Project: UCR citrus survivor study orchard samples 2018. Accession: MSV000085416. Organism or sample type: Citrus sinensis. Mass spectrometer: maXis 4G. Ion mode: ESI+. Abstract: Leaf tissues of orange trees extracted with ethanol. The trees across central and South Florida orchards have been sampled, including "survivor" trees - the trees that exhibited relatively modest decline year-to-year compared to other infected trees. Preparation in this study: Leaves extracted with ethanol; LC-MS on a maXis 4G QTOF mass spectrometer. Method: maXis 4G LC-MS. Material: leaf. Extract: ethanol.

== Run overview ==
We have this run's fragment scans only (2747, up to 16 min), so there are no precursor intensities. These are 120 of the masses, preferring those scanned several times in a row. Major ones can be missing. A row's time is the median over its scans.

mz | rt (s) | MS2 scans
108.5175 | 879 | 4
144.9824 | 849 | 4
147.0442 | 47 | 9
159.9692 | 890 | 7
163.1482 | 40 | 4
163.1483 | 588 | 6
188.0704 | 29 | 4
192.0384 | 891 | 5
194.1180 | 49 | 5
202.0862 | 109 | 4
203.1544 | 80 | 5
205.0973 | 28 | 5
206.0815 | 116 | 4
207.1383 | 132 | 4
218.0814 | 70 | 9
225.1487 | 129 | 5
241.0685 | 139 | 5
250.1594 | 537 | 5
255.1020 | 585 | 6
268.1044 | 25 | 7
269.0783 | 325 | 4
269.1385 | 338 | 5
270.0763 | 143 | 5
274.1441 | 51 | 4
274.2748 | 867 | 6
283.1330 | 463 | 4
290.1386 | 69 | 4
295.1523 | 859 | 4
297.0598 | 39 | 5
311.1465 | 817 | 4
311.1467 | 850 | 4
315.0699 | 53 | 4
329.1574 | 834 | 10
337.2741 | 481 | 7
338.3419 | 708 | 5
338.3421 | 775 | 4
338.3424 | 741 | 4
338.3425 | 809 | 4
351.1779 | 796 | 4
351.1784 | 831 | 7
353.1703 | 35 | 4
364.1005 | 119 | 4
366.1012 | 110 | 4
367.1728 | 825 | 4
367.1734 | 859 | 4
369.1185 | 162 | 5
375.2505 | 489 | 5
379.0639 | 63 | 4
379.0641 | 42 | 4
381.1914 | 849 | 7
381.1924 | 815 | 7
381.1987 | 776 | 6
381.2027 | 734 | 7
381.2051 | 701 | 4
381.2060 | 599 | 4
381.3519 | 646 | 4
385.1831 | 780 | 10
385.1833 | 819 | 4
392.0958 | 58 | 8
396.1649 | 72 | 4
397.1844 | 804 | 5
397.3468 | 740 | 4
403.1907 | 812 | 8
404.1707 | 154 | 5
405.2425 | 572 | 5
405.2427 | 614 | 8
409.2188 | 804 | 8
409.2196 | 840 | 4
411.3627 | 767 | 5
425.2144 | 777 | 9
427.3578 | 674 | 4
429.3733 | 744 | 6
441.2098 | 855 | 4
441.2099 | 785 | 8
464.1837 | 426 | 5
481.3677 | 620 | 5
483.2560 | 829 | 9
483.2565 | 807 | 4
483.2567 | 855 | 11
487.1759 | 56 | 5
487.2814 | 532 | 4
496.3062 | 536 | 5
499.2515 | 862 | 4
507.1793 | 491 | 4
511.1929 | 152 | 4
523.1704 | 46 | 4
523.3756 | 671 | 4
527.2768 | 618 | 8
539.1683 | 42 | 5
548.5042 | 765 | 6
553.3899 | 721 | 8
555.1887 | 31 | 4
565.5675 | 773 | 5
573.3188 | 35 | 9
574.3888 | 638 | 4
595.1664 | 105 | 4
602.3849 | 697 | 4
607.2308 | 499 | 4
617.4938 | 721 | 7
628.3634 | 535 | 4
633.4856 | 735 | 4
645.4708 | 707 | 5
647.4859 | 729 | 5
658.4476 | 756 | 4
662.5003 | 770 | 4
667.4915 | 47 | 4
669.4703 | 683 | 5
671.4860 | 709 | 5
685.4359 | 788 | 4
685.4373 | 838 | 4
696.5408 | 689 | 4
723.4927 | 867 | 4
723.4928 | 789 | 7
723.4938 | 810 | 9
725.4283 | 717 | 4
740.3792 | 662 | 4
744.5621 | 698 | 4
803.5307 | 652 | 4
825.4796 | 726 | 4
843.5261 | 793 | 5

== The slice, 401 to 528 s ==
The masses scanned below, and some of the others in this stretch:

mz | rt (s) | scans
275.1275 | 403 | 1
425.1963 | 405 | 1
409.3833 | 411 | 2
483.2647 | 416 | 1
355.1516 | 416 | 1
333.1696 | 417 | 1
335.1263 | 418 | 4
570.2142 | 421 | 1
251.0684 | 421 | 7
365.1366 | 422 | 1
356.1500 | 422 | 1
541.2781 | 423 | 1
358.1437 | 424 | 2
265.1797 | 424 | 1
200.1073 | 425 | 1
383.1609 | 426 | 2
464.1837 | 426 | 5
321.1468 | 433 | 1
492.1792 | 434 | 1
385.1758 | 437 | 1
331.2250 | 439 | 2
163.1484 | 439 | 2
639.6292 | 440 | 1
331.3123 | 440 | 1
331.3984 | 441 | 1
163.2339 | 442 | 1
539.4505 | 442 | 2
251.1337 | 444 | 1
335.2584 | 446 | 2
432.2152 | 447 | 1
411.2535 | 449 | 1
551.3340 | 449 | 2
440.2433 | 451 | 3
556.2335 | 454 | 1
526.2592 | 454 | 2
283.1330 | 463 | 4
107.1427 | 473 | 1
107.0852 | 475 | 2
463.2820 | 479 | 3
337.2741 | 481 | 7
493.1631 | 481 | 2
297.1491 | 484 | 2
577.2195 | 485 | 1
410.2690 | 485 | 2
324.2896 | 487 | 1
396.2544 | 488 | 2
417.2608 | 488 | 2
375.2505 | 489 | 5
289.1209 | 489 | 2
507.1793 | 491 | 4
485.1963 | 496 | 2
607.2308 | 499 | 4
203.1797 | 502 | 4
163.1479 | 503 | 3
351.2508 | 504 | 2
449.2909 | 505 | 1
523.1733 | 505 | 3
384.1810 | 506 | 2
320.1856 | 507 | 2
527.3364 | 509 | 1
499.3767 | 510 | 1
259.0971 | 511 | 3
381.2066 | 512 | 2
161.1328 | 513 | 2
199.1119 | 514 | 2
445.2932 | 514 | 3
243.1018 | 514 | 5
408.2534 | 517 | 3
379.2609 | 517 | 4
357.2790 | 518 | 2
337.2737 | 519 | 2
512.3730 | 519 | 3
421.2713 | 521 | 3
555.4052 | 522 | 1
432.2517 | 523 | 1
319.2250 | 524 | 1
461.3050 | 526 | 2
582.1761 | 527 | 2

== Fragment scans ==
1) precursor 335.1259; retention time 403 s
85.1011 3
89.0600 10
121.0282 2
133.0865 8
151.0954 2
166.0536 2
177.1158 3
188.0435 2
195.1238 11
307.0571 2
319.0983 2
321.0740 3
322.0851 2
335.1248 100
Ion formula probably C19H20NaO4+. This ion alone may not settle the call.

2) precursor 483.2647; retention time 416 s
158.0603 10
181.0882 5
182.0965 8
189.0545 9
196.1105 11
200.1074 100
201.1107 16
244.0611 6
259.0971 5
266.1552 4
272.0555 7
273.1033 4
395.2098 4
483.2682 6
Formula candidates: C23H39N4O5S+ 0.08. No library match.

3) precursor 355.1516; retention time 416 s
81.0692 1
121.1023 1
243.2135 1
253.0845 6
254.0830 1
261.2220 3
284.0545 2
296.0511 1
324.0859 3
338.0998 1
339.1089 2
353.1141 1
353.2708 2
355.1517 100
Ion formula probably C19H24NaO5+.

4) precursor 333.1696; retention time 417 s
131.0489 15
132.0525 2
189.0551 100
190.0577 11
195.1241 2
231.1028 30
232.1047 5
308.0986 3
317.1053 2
Ion formula probably C19H25O5+. This ion alone may not settle the call. (p = 0.65)

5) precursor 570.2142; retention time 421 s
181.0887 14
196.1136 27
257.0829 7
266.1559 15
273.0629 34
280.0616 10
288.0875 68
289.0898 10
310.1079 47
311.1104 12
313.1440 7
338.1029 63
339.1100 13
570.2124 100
Ion formula probably C31H34F2NO5S+. This scan alone may not settle the call. (p = 0.62).
Candidates for C31H33F2NO5S [M+H]+, with the chance of each:
0.21 CCOC(=O)Cc1ccc(C)cc1OCc1cc(-c2ccnc(CCS(=O)C(C)(C)C)c2F)c2occc2c1F
0.79 not listed

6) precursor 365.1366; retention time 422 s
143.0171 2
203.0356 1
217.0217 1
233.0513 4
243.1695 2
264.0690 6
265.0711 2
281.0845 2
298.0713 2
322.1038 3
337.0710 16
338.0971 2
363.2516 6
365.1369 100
Ion formula C20H22NaO5+; adduct and structure open. This ion alone may not settle the call.

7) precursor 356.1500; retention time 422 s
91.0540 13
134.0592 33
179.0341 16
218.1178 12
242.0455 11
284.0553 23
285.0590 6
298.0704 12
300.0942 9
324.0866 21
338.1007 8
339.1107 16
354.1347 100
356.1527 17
Likely metal adduct ion. (p = 0.51)

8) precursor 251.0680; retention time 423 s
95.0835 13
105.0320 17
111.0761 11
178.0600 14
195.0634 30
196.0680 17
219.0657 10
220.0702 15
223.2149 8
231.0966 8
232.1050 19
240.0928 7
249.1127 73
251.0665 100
Ion formula probably C14H12NaO3+.

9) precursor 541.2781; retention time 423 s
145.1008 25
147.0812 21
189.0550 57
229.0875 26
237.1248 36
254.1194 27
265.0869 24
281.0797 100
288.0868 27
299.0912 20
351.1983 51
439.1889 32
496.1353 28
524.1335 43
Ion formula probably C29H42NaO8+. (p = 0.60)

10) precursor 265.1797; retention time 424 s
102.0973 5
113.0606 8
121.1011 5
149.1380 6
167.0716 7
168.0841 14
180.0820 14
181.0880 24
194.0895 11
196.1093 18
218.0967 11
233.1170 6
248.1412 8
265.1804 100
Ion formula probably C16H25O3+.

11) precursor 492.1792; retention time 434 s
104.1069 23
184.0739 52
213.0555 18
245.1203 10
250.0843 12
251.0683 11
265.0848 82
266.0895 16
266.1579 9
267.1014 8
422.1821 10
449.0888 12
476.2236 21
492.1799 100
By mass alone: 104.1069 C5H14NO+. Often a marker: 104.1069 (choline); isomers are possible. No confident formula. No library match.

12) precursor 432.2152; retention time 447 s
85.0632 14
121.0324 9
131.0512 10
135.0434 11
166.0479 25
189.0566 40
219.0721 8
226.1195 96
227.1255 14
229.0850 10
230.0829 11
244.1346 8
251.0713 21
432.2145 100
No confident formula. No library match.

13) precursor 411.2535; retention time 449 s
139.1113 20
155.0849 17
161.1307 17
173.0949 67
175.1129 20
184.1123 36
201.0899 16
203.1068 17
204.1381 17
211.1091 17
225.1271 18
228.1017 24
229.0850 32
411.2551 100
Ion formula probably C26H35O4+.

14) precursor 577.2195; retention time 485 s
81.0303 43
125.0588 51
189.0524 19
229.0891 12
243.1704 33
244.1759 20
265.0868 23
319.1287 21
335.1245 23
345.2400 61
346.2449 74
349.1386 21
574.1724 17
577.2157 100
No confident formula. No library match.

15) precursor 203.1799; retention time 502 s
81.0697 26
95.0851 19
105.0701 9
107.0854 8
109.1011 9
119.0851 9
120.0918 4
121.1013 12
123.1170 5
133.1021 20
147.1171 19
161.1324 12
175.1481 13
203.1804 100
Assigned ions: 147.1171 C11H15+, 95.0851 C7H11+, 81.0697 C6H9+. Ion formula C15H23+; adduct and structure open. (p = 1.00)

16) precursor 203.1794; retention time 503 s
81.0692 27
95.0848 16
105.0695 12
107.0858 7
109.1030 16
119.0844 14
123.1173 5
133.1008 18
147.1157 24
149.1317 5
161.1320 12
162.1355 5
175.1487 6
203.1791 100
Fragments: 161.1320 C12H17+, 133.1008 C10H13+, 95.0848 C7H11+, 81.0692 C6H9+. Ion formula C15H23+; adduct and structure open. (p = 1.00)

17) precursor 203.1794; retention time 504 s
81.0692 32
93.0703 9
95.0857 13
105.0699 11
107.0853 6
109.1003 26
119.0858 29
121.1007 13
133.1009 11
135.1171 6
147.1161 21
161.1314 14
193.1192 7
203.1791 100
Fragments: 161.1314 C12H17+, 147.1161 C11H15+, 119.0858 C9H11+, 109.1003 C8H13+, 95.0857 C7H11+, 81.0692 C6H9+. Ion formula C15H23+; adduct and structure open. (p = 1.00)

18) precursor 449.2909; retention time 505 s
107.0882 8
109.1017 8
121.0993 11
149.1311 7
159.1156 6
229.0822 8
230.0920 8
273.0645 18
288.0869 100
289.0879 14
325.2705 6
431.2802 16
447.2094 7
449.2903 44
Losses from the precursor: H2O to 431.2802. Ion formula probably C26H41O6+. This scan alone may not settle the call. Much of the strong signal is not assigned to this ion.

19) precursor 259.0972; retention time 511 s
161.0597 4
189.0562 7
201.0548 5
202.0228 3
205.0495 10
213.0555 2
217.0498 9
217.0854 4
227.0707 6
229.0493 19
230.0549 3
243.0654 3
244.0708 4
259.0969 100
Fragment formulas: 229.0493 C13H9O4+, 205.0495 C11H9O4+. Ion formula C15H15O4+; adduct and structure open. (p = 1.00) Likely class: Coumarins and derivatives.

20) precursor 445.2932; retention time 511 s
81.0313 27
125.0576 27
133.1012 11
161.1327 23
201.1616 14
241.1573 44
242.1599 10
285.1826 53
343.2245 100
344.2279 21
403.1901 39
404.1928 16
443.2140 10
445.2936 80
Assigned product ions: 343.2245 C20H32NaO3+, 285.1826 C17H26NaO2+, 125.0576 C5H10NaO2+, 81.0313 C3H6NaO+. C25H42NaO5+; most likely C25H42O5 as [M+Na]+. No structure assigned. (p = 0.92)

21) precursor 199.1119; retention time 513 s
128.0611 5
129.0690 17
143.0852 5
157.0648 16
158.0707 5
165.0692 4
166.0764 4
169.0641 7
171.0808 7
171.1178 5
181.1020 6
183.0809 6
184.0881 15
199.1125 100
Ion formula C14H15O+; adduct and structure open. (p = 1.00)

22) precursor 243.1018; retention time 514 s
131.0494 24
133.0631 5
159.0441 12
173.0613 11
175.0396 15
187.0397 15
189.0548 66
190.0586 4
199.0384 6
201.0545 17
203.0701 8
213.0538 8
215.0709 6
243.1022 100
Ion formula C15H15O3+; adduct and structure open. (p = 1.00) Likely class: Coumarins and derivatives.

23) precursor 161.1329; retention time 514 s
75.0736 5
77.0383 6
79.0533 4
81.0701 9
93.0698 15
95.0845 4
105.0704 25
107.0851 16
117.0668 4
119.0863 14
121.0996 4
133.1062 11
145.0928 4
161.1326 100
Fragment formulas: 119.0863 C9H11+, 107.0851 C8H11+, 105.0704 C8H9+, 93.0698 C7H9+. Ion formula C12H17+; adduct and structure open. (p = 1.00)

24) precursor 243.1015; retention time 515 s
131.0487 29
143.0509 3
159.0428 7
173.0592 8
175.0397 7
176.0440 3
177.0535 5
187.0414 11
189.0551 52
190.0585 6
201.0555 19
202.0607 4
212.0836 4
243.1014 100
Fragments: 201.0555 C12H9O3+, 189.0551 C11H9O3+, 131.0487 C9H7O+. Ion formula C15H15O3+; adduct and structure open. (p = 1.00) Likely class: Coumarins and derivatives.

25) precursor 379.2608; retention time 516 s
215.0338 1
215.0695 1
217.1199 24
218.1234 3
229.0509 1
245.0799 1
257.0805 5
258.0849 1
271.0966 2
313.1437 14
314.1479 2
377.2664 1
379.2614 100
Ion formula C24H36NaO2+; adduct and structure open. This ion alone may not settle the call. (p = 0.98)

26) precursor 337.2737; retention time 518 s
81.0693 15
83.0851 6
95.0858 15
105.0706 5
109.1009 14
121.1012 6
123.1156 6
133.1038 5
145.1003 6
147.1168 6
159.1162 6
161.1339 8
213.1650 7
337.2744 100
Fragment formulas: 95.0858 C7H11+, 81.0693 C6H9+. Ion formula C21H37O3+; adduct and structure open. (p = 1.00)

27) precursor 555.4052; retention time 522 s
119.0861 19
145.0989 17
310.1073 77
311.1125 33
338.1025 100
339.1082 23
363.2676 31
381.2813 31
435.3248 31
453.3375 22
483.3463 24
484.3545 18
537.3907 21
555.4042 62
Ion formula probably C35H55O5+. This ion alone may not settle the call.

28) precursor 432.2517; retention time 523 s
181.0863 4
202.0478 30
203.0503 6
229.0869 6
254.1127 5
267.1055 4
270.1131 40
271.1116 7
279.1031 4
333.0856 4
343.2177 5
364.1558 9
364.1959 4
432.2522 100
Ion formula probably C26H35NNaO3+. This ion alone may not settle the call. (p = 0.74)

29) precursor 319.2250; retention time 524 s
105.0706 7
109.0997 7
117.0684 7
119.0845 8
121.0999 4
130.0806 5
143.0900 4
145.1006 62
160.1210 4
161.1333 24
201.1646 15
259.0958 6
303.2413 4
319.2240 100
Ion formula probably C18H32NaO3+. This scan alone may not settle the call. (p = 0.85)

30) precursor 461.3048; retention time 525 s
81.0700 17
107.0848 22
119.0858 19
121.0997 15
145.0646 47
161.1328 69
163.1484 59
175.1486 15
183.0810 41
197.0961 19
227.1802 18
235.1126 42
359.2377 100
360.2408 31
By mass alone: 163.1484 C12H19+, 161.1328 C12H17+, 119.0858 C9H11+, 107.0848 C8H11+, 81.0700 C6H9+. Formula candidates: C31H41O3+ 0.69. Top candidate: [M+H]+ of C31H40O3. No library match.

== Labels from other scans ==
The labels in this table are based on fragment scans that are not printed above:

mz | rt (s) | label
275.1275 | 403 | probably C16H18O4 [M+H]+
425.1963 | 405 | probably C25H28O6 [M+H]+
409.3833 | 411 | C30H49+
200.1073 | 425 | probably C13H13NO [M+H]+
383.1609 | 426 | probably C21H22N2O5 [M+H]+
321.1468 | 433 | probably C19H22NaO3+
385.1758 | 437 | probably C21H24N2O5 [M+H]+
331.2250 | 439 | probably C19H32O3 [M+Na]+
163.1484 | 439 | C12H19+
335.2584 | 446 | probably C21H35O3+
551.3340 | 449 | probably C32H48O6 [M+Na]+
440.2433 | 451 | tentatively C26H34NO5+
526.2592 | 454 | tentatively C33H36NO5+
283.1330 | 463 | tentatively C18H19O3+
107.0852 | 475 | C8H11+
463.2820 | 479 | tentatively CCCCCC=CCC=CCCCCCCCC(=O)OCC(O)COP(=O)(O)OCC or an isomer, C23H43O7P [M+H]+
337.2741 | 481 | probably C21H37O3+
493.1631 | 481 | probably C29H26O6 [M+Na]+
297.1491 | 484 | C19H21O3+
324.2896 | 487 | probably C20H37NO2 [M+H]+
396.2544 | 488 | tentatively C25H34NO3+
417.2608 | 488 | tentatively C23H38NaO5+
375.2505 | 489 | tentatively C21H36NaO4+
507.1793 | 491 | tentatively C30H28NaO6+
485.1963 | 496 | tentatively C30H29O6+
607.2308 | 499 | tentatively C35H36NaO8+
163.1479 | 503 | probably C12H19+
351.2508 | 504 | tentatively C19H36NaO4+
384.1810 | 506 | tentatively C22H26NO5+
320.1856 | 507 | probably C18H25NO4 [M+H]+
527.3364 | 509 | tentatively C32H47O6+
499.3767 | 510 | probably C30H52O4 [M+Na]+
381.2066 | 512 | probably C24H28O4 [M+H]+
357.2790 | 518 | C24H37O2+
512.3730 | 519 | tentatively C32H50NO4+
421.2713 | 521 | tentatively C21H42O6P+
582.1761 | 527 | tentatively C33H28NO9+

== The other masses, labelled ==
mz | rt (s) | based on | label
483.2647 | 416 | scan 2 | unlabelled
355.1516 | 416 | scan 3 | tentatively C19H24NaO5+
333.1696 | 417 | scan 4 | tentatively C19H25O5+
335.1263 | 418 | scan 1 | tentatively C19H20NaO4+
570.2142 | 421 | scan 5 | tentatively C31H34F2NO5S+
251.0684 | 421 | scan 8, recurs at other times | tentatively C14H12NaO3+ (perhaps background, or a peak's tail)
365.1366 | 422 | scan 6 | probably C20H22NaO5+
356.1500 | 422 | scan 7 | probably a metal adduct ion
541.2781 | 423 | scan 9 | tentatively C29H42NaO8+
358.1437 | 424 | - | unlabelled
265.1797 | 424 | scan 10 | tentatively C16H25O3+
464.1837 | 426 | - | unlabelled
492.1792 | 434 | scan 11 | unlabelled
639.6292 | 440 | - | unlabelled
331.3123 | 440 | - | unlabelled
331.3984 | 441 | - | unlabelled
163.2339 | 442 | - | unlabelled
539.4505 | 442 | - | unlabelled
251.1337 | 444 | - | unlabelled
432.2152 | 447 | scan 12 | unlabelled
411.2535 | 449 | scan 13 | tentatively C26H35O4+
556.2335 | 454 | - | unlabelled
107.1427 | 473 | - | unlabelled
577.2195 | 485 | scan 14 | unlabelled
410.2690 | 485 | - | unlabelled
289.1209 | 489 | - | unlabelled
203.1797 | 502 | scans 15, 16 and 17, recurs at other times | C15H23+ (perhaps background, or a peak's tail)
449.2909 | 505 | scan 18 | tentatively C26H41O6+ (the spectrum may be mixed)
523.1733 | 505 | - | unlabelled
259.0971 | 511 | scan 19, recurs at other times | C15H15O4+ (perhaps background, or a peak's tail)
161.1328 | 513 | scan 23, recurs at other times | C12H17+ (perhaps background, or a peak's tail)
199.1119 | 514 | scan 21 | C14H15O+
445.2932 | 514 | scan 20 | probably C25H42O5 [M+Na]+
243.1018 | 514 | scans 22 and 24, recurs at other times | C15H15O3+ (perhaps background, or a peak's tail)
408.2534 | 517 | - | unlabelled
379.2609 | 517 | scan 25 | probably C24H36NaO2+
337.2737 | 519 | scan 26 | C21H37O3+
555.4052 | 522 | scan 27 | tentatively C35H55O5+
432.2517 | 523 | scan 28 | tentatively C26H35NNaO3+
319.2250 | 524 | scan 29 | tentatively C18H32NaO3+
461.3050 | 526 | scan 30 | unlabelled